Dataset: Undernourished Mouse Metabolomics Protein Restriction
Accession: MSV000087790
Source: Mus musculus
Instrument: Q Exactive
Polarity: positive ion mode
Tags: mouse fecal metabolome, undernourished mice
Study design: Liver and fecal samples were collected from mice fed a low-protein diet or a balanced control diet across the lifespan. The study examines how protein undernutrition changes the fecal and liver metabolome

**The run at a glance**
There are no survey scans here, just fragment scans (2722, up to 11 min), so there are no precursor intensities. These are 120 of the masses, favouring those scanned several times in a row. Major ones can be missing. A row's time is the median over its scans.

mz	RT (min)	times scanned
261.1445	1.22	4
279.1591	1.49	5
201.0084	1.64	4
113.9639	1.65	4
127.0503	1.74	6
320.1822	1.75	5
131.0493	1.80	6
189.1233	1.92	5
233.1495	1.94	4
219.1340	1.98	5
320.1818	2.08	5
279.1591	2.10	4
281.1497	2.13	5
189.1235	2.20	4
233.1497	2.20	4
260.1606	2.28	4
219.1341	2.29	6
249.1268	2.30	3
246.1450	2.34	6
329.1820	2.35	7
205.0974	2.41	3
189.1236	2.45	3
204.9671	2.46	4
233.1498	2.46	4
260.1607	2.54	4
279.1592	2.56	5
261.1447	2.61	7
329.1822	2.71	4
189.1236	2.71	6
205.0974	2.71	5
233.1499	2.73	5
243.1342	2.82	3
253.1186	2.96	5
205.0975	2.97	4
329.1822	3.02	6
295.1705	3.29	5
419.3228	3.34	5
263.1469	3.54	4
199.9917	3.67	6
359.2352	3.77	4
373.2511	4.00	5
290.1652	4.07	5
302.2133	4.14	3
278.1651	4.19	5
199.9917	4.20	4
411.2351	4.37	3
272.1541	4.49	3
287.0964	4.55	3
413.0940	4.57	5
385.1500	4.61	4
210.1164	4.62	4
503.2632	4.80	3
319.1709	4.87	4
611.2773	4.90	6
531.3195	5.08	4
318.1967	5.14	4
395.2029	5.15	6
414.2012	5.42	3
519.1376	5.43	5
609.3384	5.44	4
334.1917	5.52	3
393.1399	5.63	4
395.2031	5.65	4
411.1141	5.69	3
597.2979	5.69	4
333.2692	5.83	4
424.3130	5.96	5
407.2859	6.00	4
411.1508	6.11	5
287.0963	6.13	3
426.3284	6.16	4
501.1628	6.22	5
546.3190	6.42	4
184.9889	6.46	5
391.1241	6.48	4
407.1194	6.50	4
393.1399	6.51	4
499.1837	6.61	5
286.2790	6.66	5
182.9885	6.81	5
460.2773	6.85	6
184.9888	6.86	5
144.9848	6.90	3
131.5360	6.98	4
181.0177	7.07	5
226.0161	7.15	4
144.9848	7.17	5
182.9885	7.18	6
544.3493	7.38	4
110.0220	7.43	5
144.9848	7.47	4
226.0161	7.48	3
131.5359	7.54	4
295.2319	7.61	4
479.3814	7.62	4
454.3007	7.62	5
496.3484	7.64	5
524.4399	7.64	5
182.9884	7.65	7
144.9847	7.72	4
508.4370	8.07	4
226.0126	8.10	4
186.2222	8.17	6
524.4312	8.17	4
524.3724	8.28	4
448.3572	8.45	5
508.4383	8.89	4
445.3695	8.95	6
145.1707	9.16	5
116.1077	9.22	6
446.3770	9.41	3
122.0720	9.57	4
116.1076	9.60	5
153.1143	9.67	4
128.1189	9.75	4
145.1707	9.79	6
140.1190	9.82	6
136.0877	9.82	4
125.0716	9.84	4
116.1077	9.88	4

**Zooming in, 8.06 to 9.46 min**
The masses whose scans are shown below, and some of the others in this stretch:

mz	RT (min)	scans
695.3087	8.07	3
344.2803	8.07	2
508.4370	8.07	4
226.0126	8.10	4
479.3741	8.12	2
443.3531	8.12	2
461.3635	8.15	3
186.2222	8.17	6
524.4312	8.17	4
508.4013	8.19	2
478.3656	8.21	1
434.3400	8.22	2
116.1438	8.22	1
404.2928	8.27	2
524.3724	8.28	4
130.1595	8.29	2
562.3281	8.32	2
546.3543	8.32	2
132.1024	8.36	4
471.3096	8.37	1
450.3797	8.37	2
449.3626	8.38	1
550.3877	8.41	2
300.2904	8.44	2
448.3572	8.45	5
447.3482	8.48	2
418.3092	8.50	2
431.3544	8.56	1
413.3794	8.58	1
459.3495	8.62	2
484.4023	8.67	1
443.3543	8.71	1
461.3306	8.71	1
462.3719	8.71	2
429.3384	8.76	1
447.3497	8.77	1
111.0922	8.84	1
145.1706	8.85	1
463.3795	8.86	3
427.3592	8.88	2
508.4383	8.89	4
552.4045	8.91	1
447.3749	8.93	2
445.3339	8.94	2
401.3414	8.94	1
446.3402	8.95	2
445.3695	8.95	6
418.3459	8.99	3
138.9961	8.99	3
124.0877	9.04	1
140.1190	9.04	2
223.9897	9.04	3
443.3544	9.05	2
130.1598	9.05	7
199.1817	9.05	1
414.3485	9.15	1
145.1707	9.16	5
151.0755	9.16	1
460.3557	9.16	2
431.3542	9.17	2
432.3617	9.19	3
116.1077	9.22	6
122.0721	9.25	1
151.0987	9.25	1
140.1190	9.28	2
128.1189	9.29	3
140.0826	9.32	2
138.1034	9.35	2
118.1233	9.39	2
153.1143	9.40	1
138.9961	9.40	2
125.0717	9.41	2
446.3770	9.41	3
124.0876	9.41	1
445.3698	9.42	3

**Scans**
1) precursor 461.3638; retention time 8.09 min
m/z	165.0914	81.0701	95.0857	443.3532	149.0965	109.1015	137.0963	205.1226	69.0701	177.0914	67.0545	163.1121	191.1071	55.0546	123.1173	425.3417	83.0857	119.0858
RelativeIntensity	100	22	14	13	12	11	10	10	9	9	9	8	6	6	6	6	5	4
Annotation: Ion formula C29H49O4+; adduct and structure open. (p = 1.00). Likely class: Prenol lipids.
Peak assignments: 443.3532 C29H47O3+ (H2O lost); 425.3417 C29H45O2+ (2 H2O lost); 205.1226 C13H17O2+; 191.1071 C12H15O2+; 177.0914 C11H13O2+; 165.0914 C10H13O2+; 163.1121 C11H15O+; 149.0965 C10H13O+; 137.0963 C9H13O+; 123.1173 C9H15+; 119.0858 C9H11+; 109.1015 C8H13+; 95.0857 C7H11+; 83.0857 C6H11+; 81.0701 C6H9+; 69.0701 C5H9+; 67.0545 C5H7+; 55.0546 C4H7+

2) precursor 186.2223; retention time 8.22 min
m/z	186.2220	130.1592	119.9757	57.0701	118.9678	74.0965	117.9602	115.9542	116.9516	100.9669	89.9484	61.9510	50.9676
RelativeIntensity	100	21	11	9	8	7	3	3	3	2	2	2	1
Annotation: Ion formula C12H28N+; adduct and structure open. (p = 1.00). Likely class: Organonitrogen compounds.
Peak assignments: 186.2220 C12H28N+ (precursor); 130.1592 C8H20N+ (C4H8 lost); 74.0965 C4H12N+; 57.0701 C4H9+

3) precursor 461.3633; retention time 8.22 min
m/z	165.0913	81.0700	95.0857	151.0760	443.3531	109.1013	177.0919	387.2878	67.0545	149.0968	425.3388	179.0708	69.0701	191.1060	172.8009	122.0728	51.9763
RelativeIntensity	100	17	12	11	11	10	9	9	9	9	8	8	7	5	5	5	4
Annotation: Ion formula C29H49O4+; adduct and structure open. (p = 0.99).
Peak assignments: 443.3531 C29H47O3+ (H2O lost); 425.3388 C29H45O2+ (2 H2O lost); 387.2878 C25H39O3+ (C4H10O lost); 191.1060 C12H15O2+; 179.0708 C10H11O3+; 177.0919 C11H13O2+; 165.0913 C10H13O2+; 151.0760 C9H11O2+; 149.0968 C10H13O+; 109.1013 C8H13+; 95.0857 C7H11+; 81.0700 C6H9+; 69.0701 C5H9+; 67.0545 C5H7+

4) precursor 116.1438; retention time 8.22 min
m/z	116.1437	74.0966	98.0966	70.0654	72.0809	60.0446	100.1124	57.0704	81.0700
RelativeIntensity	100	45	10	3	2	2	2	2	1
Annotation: Ion C7H18N+, likely [M+H]+ of C7H17N; structure open. (p = 0.99). Likely class: Organonitrogen compounds.
Peak assignments: 116.1437 C7H18N+ (precursor); 100.1124 C6H14N+ (CH4 lost); 74.0966 C4H12N+ (C3H6 lost); 72.0809 C4H10N+ (C3H8 lost)
Chance of each structure for C7H17N [M+H]+: N,N-diethylpropan-2-amine, CCN(CC)C(C)C: 10%; CCCN(CC)CC: 6%; none of these: 84%

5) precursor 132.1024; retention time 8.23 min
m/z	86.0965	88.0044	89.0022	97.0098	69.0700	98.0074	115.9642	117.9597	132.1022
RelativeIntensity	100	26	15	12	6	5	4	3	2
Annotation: Ion C6H14NO2+, likely [M+H]+ of C6H13NO2; structure open. (p = 1.00). Likely class: Carboxylic acids and derivatives.
Peak assignments: 132.1022 C6H14NO2+ (precursor); 86.0965 C5H12N+ (CH2O2 lost); 69.0700 C5H9+ (CH5NO2 lost)
Chance of each structure for C6H13NO2 [M+H]+: Leucine, CC(C)CC(N)C(=O)O: 13%; Isoleucine, CCC(C)C(N)C(=O)O: 6%; Norleucine, CCCCC(N)C(=O)O: 4%; none of these: 77%

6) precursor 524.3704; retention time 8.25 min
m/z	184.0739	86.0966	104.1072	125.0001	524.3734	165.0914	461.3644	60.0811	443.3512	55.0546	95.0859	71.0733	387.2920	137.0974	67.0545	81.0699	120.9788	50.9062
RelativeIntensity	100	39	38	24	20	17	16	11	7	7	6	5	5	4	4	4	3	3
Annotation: lysophosphatidylcholine; LPC 18:0; C26H54NO7P; [M+H]+.
Peak assignments: 524.3734 C26H55NO7P+ (precursor); 387.2920 C25H39O3+; 184.0739 C5H15NO4P+; 165.0914 C10H13O2+; 125.0001 C2H6O4P+; 104.1072 C5H14NO+; 95.0859 C7H11+; 86.0966 C5H12N+; 67.0545 C5H7+; 60.0811 C3H10N+; 55.0546 C4H7+

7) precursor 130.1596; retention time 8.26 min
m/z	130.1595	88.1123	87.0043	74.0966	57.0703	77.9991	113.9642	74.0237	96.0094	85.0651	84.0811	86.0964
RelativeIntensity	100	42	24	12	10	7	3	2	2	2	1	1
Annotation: Ion formula C8H20N+; adduct and structure open. (p = 1.00). Likely class: Organonitrogen compounds. Possibly formed in the source.
Peak assignments: 130.1595 C8H20N+ (precursor); 88.1123 C5H14N+ (C3H6 lost); 74.0966 C4H12N+ (C4H8 lost); 57.0703 C4H9+ (C4H11N lost)

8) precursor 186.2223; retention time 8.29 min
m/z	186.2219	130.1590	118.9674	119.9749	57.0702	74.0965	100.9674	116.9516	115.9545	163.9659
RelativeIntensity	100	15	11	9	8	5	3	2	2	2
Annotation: Ion formula C12H28N+; adduct and structure open. (p = 1.00). Likely class: Organonitrogen compounds.
Peak assignments: 186.2219 C12H28N+ (precursor); 130.1590 C8H20N+ (C4H8 lost); 74.0965 C4H12N+; 57.0702 C4H9+

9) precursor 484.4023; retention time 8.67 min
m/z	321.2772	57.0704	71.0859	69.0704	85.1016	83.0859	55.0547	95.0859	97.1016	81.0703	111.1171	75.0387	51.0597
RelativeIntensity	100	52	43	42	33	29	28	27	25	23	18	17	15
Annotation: Ion formula probably C28H54NO5+. (p = 0.66).
Peak assignments: 321.2772 C21H37O2+; 111.1171 C8H15+; 97.1016 C7H13+; 95.0859 C7H11+; 85.1016 C6H13+; 83.0859 C6H11+; 81.0703 C6H9+; 71.0859 C5H11+; 69.0704 C5H9+; 57.0704 C4H9+; 55.0547 C4H7+

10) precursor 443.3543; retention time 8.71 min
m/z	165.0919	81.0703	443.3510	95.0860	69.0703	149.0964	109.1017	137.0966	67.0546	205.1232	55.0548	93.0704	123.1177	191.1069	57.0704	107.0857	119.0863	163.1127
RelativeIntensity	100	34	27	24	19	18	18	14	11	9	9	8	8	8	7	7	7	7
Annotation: Ion formula C29H47O3+; adduct and structure open. (p = 1.00). Likely class: Prenol lipids.
Peak assignments: 443.3510 C29H47O3+ (precursor); 205.1232 C13H17O2+; 191.1069 C12H15O2+; 165.0919 C10H13O2+; 163.1127 C11H15O+; 149.0964 C10H13O+; 137.0966 C9H13O+; 123.1177 C9H15+; 119.0863 C9H11+; 109.1017 C8H13+; 107.0857 C8H11+; 95.0860 C7H11+; 93.0704 C7H9+; 81.0703 C6H9+; 69.0703 C5H9+; 67.0546 C5H7+; 57.0704 C4H9+; 55.0548 C4H7+
Chance of each structure: 13'-carboxy-alpha-tocopherol, Cc1c(C)c2c(c(C)c1O)CCC(C)(CCCC(C)CCCC(C)CCCC(C)C(=O)O)O2 as [M+H-H2O]+: 17%; CC(C)=CCCC(C)=CCCC(C)=CCCC(C)(O)CCc1c(C)c(O)c(C)c(C)c1O as [M+H]+: 6%; CC(C=O)=CCCC(C)CCCC(C)CCCC1(C)CCc2c(C)c(O)c(C)c(C)c2O1 as [M+H]+ (in silico): 4%; none of these: 73%

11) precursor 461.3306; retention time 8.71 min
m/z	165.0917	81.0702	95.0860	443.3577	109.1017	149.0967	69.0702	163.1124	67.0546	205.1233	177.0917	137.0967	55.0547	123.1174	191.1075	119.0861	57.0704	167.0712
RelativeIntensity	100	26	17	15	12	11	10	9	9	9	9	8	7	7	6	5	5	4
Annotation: Ion formula C28H45O5+; adduct and structure open. (p = 0.99).
Peak assignments: 205.1233 C13H17O2+; 191.1075 C12H15O2+; 177.0917 C11H13O2+; 167.0712 C9H11O3+; 165.0917 C10H13O2+; 163.1124 C11H15O+; 149.0967 C10H13O+; 137.0967 C9H13O+; 123.1174 C9H15+; 119.0861 C9H11+; 109.1017 C8H13+; 95.0860 C7H11+; 81.0702 C6H9+; 69.0702 C5H9+; 67.0546 C5H7+; 57.0704 C4H9+; 55.0547 C4H7+
Chance of each structure for C28H44O5 [M+H]+: Cc1c(C)c2c(c(C)c1OC(=O)CCC(=O)O)CCC(C)(CCCC(C)CCCC(C)C)O2: 10%; Cc1c(C)c2c(c(C)c1O)CCC(C)(CCCC(C)CCCC(C)CCCC(=O)C(=O)O)O2 (in silico): 4%; Cc1c(C)c(C(CC(=O)O)C(=O)O)c(C)c2c1OC(C)(CCCC(C)CCCC(C)C)CC2: 4%; none of these: 82%

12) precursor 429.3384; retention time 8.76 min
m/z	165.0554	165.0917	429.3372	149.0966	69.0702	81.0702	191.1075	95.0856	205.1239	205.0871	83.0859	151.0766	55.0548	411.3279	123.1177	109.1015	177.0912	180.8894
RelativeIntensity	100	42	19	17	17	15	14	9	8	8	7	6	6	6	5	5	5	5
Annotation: Ion formula C28H45O3+; adduct and structure open. (p = 0.93).
Peak assignments: 429.3372 C28H45O3+ (precursor); 411.3279 C28H43O2+ (H2O lost); 205.1239 C13H17O2+; 205.0871 C12H13O3+; 191.1075 C12H15O2+; 177.0912 C11H13O2+; 165.0917 C10H13O2+; 165.0554 C9H9O3+; 151.0766 C9H11O2+; 149.0966 C10H13O+; 123.1177 C9H15+; 109.1015 C8H13+; 95.0856 C7H11+; 83.0859 C6H11+; 81.0702 C6H9+; 69.0702 C5H9+; 55.0548 C4H7+

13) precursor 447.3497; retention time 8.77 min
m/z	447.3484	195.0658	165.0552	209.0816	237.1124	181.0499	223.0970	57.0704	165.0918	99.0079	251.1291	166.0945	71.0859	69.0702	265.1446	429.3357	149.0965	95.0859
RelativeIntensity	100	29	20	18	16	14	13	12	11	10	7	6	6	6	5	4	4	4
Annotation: Ion formula C28H47O4+; adduct and structure open. (p = 0.93).
Peak assignments: 447.3484 C28H47O4+ (precursor); 429.3357 C28H45O3+ (H2O lost); 265.1446 C15H21O4+; 251.1291 C14H19O4+; 237.1124 C13H17O4+; 223.0970 C12H15O4+; 209.0816 C11H13O4+; 195.0658 C10H11O4+; 181.0499 C9H9O4+; 165.0918 C10H13O2+; 165.0552 C9H9O3+; 149.0965 C10H13O+; 99.0079 C4H3O3+; 95.0859 C7H11+; 71.0859 C5H11+; 69.0702 C5H9+; 57.0704 C4H9+
Chance of each structure for C28H46O4 [M+H]+: CCCCCCCCCCCCCCCCCC1CC(=O)c2c(O)c(C)c(O)c(C)c2O1: 7%; CCCCC=CCCCCCCCCCCCCCCCC1=C(O)C(=O)C(C)=C(O)C1=O: 3%; CCCCC=CCCCCCCCCCCCCCCCCC1=C(O)C(=O)C=C(O)C1=O (in silico): 3%; none of these: 87%

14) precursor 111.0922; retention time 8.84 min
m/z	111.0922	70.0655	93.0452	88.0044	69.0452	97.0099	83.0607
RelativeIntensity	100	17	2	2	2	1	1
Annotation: Ion formula C6H11N2+; adduct and structure open. (p = 1.00).
Peak assignments: 111.0922 C6H11N2+ (precursor); 83.0607 C4H7N2+ (C2H4 lost); 70.0655 C4H8N+ (C2H3N lost); 69.0452 C3H5N2+ (C3H6 lost)

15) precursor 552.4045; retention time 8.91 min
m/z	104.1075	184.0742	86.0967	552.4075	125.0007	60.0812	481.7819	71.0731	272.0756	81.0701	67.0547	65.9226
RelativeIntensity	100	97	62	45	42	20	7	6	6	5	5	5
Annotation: Level 3: LPC 20:0 | C28H58NO7P | [M+H]+.
Peak assignments: 552.4075 C28H59NO7P+ (precursor); 184.0742 C5H15NO4P+; 125.0007 C2H6O4P+; 104.1075 C5H14NO+; 86.0967 C5H12N+; 81.0701 C6H9+; 67.0547 C5H7+; 60.0812 C3H10N+

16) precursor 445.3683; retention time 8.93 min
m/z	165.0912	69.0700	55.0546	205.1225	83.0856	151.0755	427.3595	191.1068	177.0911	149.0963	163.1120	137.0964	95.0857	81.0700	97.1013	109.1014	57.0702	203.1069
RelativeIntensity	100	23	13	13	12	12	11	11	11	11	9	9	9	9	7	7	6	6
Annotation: Ion formula C29H49O3+; adduct and structure open. (p = 1.00). Likely class: Prenol lipids.
Peak assignments: 427.3595 C29H47O2+ (H2O lost); 205.1225 C13H17O2+; 203.1069 C13H15O2+; 191.1068 C12H15O2+; 177.0911 C11H13O2+; 165.0912 C10H13O2+; 163.1120 C11H15O+; 151.0755 C9H11O2+; 149.0963 C10H13O+; 137.0964 C9H13O+; 109.1014 C8H13+; 97.1013 C7H13+; 95.0857 C7H11+; 83.0856 C6H11+; 81.0700 C6H9+; 69.0700 C5H9+; 57.0702 C4H9+; 55.0546 C4H7+

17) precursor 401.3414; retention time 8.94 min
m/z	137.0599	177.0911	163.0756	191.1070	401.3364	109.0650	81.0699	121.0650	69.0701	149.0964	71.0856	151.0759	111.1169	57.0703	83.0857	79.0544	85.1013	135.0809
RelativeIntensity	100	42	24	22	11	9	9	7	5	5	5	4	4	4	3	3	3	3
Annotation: Ion formula C27H45O2+; adduct and structure open. (p = 0.99). Likely class: Prenol lipids.
Peak assignments: 191.1070 C12H15O2+; 177.0911 C11H13O2+; 163.0756 C10H11O2+; 151.0759 C9H11O2+; 149.0964 C10H13O+; 137.0599 C8H9O2+; 121.0650 C8H9O+; 109.0650 C7H9O+; 81.0699 C6H9+; 71.0856 C5H11+; 69.0701 C5H9+

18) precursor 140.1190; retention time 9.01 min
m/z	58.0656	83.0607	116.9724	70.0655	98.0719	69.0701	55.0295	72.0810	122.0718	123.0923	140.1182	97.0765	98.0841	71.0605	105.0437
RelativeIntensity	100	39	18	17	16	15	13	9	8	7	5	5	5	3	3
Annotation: Ion C7H14N3+, likely [M+H]+ of C7H13N3; structure open. (p = 0.96).
Peak assignments: 140.1182 C7H14N3+ (precursor); 123.0923 C7H11N2+ (NH3 lost); 98.0719 C4H8N3+ (C3H6 lost); 97.0765 C5H9N2+ (C2H5N lost); 83.0607 C4H7N2+ (C3H7N lost); 72.0810 C4H10N+ (C3H4N2 lost); 70.0655 C4H8N+ (C3H6N2 lost); 69.0701 C5H9+ (C2H5N3 lost); 58.0656 C3H8N+ (C4H6N2 lost); 55.0295 C2H3N2+ (C5H11N lost)
Chance of each structure for C7H13N3 [M+H]+: Triazabicyclodecene, C1CN=C2NCCCN2C1: 23%; none of these: 77%

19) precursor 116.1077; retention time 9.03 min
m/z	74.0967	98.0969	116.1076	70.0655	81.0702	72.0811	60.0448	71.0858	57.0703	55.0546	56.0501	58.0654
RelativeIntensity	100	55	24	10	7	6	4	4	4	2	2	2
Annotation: Ion formula C6H14NO+; adduct and structure open. (p = 1.00).
Peak assignments: 116.1076 C6H14NO+ (precursor); 98.0969 C6H12N+ (H2O lost); 81.0702 C6H9+ (H2O + NH3 lost); 74.0967 C4H12N+ (C2H2O lost); 72.0811 C4H10N+ (C2H4O lost); 70.0655 C4H8N+ (C2H6O lost)

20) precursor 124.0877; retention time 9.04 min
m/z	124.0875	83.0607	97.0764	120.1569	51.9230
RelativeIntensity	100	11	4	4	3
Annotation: Ion formula C6H10N3+; adduct and structure open. (p = 1.00).
Peak assignments: 124.0875 C6H10N3+ (precursor); 97.0764 C5H9N2+ (HCN lost); 83.0607 C4H7N2+ (C2H3N lost)

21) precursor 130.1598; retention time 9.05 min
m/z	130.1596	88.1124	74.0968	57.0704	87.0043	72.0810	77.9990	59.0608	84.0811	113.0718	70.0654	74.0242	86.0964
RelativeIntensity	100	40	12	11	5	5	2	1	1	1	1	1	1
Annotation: Ion formula C8H20N+; adduct and structure open. (p = 1.00).
Peak assignments: 130.1596 C8H20N+ (precursor); 88.1124 C5H14N+ (C3H6 lost); 74.0968 C4H12N+ (C4H8 lost); 72.0810 C4H10N+ (C4H10 lost); 57.0704 C4H9+ (C4H11N lost)

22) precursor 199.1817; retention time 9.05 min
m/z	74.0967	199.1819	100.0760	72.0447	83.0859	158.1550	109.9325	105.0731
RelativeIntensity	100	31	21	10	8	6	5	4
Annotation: Ion C11H23N2O+, likely [M+H]+ of C11H22N2O; structure open. (p = 0.95). Likely class: Organic carbonic acids and derivatives.
Peak assignments: 199.1819 C11H23N2O+ (precursor); 158.1550 C9H20NO+ (C2H3N lost); 100.0760 C5H10NO+ (C6H13N lost); 83.0859 C6H11+; 74.0967 C4H12N+; 72.0447 C3H6NO+
Chance of each structure for C11H22N2O [M+H]+: 3-cyclohexyl-1,1-diethylurea, CCN(CC)C(=O)NC1CCCCC1: 20%; none of these: 80%

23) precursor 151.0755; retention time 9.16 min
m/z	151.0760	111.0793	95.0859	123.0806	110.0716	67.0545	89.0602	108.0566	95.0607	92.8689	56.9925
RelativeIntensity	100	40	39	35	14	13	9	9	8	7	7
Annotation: Ion formula C9H11O2+; adduct and structure open. (p = 0.92).
Peak assignments: 151.0760 C9H11O2+ (precursor); 123.0806 C8H11O+ (CO lost); 108.0566 C7H8O+•; 95.0859 C7H11+ (C2O2 lost); 67.0545 C5H7+ (C4H4O2 lost)

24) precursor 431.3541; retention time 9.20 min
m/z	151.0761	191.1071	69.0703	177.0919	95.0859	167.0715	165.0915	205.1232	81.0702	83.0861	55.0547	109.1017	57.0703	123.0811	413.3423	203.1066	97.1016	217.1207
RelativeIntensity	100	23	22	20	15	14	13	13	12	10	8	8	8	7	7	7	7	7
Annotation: Ion formula C28H47O3+; adduct and structure open. (p = 1.00). Likely class: Prenol lipids.
Peak assignments: 413.3423 C28H45O2+ (H2O lost); 217.1207 C14H17O2+; 205.1232 C13H17O2+; 203.1066 C13H15O2+; 191.1071 C12H15O2+; 177.0919 C11H13O2+; 167.0715 C9H11O3+; 165.0915 C10H13O2+; 151.0761 C9H11O2+; 123.0811 C8H11O+; 109.1017 C8H13+; 97.1016 C7H13+; 95.0859 C7H11+; 83.0861 C6H11+; 81.0702 C6H9+; 69.0703 C5H9+; 57.0703 C4H9+; 55.0547 C4H7+

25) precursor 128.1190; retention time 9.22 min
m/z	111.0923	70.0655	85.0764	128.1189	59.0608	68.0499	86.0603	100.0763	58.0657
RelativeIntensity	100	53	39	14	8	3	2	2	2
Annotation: Ion formula C6H14N3+; adduct and structure open. (p = 1.00).
Peak assignments: 128.1189 C6H14N3+ (precursor); 111.0923 C6H11N2+ (NH3 lost); 85.0764 C4H9N2+ (C2H5N lost); 70.0655 C4H8N+ (C2H6N2 lost); 59.0608 C2H7N2+ (C4H7N lost)
Chance of each structure for C6H13N3 [M+H]+: 2-(2-methyl-4,5-dihydroimidazol-1-yl)ethanamine, CC1=NCCN1CCN: 10%; none of these: 90%

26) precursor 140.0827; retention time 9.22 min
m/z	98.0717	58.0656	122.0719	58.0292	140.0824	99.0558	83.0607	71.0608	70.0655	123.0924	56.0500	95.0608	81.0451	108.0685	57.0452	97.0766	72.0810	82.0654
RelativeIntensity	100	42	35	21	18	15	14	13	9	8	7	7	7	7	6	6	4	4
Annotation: Ion C6H10N3O+, likely [M+H]+ of C6H9N3O; structure open. (p = 0.93). Likely class: Organonitrogen compounds.
Peak assignments: 140.0824 C6H10N3O+ (precursor); 122.0719 C6H8N3+ (H2O lost); 99.0558 C4H7N2O+ (C2H3N lost); 98.0717 C4H8N3+ (C2H2O lost); 97.0766 C5H9N2+ (HNCO lost); 95.0608 C5H7N2+ (CH3NO lost); 83.0607 C4H7N2+ (C2H3NO lost); 82.0654 C5H8N+ (CH2N2O lost); 81.0451 C4H5N2+ (C2H5NO lost); 72.0810 C4H10N+ (C2N2O lost); 71.0608 C3H7N2+ (C3H3NO lost); 70.0655 C4H8N+ (C2H2N2O lost); 58.0656 C3H8N+ (C3H2N2O lost); 58.0292 C2H4NO+ (C4H6N2 lost); 57.0452 C2H5N2+ (C4H5NO lost); 56.0500 C3H6N+ (C3H4N2O lost)

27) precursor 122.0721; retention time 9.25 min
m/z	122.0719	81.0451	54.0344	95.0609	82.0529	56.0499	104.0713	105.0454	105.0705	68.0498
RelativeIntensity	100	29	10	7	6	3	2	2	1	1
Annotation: Elutes with scan 26, and together they fit one molecule, C6H9N3O, as [M+H]+ there and [M+H-H2O]+ here. That would make the ion C6H8N3+.
Peak assignments: 122.0719 C6H8N3+ (precursor); 105.0454 C6H5N2+ (NH3 lost); 95.0609 C5H7N2+ (HCN lost); 81.0451 C4H5N2+ (C2H3N lost); 56.0499 C3H6N+ (C3H2N2 lost); 54.0344 C3H4N+ (C3H4N2 lost)

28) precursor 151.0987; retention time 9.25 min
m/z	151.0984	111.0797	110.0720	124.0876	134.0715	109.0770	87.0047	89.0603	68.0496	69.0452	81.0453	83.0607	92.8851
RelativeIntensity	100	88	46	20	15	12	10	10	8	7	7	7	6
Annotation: Ion formula C7H11N4+; adduct and structure open. (p = 1.00).
Peak assignments: 151.0984 C7H11N4+ (precursor); 134.0715 C7H8N3+ (NH3 lost); 124.0876 C6H10N3+ (HCN lost); 110.0720 C5H8N3+ (C2H3N lost); 109.0770 C6H9N2+ (CH2N2 lost); 83.0607 C4H7N2+ (C3H4N2 lost); 81.0453 C4H5N2+ (C3H6N2 lost); 69.0452 C3H5N2+ (C4H6N2 lost); 68.0496 C4H6N+ (C3H5N3 lost)

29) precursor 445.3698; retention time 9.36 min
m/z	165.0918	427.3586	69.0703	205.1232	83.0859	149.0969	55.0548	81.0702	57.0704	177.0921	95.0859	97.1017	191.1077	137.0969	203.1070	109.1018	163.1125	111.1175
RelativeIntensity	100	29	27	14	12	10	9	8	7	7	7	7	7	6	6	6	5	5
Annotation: Ion formula C29H49O3+; adduct and structure open. (p = 1.00). Likely class: Prenol lipids.
Peak assignments: 427.3586 C29H47O2+ (H2O lost); 205.1232 C13H17O2+; 203.1070 C13H15O2+; 191.1077 C12H15O2+; 177.0921 C11H13O2+; 165.0918 C10H13O2+; 163.1125 C11H15O+; 149.0969 C10H13O+; 137.0969 C9H13O+; 111.1175 C8H15+; 109.1018 C8H13+; 97.1017 C7H13+; 95.0859 C7H11+; 83.0859 C6H11+; 81.0702 C6H9+; 69.0703 C5H9+; 57.0704 C4H9+; 55.0548 C4H7+

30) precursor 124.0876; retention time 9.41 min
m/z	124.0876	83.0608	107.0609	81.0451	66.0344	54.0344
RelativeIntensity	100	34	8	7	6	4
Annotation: Ion formula C6H10N3+; adduct and structure open. (p = 0.91).
Peak assignments: 124.0876 C6H10N3+ (precursor); 107.0609 C6H7N2+ (NH3 lost); 83.0608 C4H7N2+ (C2H3N lost); 81.0451 C4H5N2+ (C2H5N lost); 66.0344 C4H4N+ (C2H6N2 lost); 54.0344 C3H4N+ (C3H6N2 lost)

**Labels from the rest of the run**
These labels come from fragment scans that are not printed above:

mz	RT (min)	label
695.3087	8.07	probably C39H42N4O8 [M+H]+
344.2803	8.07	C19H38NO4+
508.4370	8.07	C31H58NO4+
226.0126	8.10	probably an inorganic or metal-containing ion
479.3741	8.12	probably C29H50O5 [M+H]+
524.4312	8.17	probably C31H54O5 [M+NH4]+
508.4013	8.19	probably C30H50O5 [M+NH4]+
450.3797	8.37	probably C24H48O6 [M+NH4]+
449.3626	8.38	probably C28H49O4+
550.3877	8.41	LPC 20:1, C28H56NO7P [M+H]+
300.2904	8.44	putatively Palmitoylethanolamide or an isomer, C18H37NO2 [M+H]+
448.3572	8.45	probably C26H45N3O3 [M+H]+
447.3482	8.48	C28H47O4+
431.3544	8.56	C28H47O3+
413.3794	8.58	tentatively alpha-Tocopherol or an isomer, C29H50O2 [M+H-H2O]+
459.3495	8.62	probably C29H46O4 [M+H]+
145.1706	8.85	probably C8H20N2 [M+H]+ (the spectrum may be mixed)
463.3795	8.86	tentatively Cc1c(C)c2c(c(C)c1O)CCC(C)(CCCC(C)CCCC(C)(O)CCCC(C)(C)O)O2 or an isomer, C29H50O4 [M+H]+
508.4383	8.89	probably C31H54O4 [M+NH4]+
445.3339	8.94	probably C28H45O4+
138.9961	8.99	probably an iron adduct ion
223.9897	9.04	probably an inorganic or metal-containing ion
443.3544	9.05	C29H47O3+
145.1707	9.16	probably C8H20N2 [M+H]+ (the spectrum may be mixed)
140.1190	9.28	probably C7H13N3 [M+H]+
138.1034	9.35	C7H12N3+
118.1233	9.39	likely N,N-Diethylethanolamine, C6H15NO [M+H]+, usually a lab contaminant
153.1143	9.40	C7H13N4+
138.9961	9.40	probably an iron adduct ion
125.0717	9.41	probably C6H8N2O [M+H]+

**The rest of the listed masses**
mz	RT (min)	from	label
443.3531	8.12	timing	probably [M+H-2H2O]+ of the molecule that gives 479.3741 (C29H50O5)
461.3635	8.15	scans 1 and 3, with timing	probably [M+H-H2O]+ of the molecule that gives 479.3741 (C29H50O5)
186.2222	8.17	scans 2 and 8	C12H28N+
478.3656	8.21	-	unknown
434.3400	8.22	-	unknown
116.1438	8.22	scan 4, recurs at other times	probably C7H17N [M+H]+ (perhaps background, or a peak's tail)
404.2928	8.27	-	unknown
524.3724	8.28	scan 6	LPC 18:0, C26H54NO7P [M+H]+
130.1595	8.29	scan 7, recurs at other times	C8H20N+ (perhaps background, or a peak's tail)
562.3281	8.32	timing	probably [M+K]+ of the molecule that gives 524.3724 (LPC 18:0)
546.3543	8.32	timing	probably [M+Na]+ of the molecule that gives 524.3724 (LPC 18:0)
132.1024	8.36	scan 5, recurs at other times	probably C6H13NO2 [M+H]+ (perhaps background, or a peak's tail)
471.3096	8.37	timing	probably [M+K]+ of the molecule that gives 450.3797 (C24H48O6)
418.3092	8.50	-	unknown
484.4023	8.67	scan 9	tentatively C28H54NO5+
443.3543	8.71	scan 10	C29H47O3+
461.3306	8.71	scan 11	C28H45O5+
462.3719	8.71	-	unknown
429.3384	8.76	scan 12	C28H45O3+
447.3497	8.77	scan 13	C28H47O4+
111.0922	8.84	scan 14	C6H11N2+
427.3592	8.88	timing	probably [M+H-2H2O]+ of the molecule that gives 463.3795 (C29H50O4)
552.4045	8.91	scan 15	LPC 20:0, C28H58NO7P [M+H]+
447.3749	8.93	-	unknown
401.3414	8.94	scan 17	C27H45O2+
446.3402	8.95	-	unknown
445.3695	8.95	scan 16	C29H49O3+
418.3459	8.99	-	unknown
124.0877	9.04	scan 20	C6H10N3+
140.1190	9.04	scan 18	probably C7H13N3 [M+H]+
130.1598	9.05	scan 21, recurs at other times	C8H20N+ (perhaps background, or a peak's tail)
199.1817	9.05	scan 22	probably C11H22N2O [M+H]+
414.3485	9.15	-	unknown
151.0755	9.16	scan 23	C9H11O2+
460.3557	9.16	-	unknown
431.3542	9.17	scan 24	C28H47O3+
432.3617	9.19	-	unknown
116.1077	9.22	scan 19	C6H14NO+
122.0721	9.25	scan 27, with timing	probably [M+H-H2O]+ of the molecule that gives 140.0826 (C6H9N3O)
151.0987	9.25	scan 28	C7H11N4+
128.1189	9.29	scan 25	C6H14N3+
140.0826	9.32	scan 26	probably C6H9N3O [M+H]+
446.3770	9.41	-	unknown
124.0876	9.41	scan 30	C6H10N3+
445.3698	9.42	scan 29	C29H49O3+

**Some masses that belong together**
- At 8.12 min, 3 masses probably come from one molecule, C29H50O5: 479.3741 [M+H]+, 461.3635 [M+H-H2O]+ and 443.3531 [M+H-2H2O]+.
- At 8.28 min, 3 masses probably come from one molecule, LPC 18:0 (C26H54NO7P): 524.3724 [M+H]+, 546.3543 [M+Na]+ and 562.3281 [M+K]+.
- At 8.37 min, 2 masses probably come from one molecule, C24H48O6: 450.3797 [M+NH4]+ and 471.3096 [M+K]+.
- At 8.86 min, 2 masses probably come from one molecule, tentatively Cc1c(C)c2c(c(C)c1O)CCC(C)(CCCC(C)CCCC(C)(O)CCCC(C)(C)O)O2 or an isomer (C29H50O4): 463.3795 [M+H]+ and 427.3592 [M+H-2H2O]+.
- At 9.32 min, 2 masses probably come from one molecule, C6H9N3O: 140.0826 [M+H]+ and 122.0721 [M+H-H2O]+.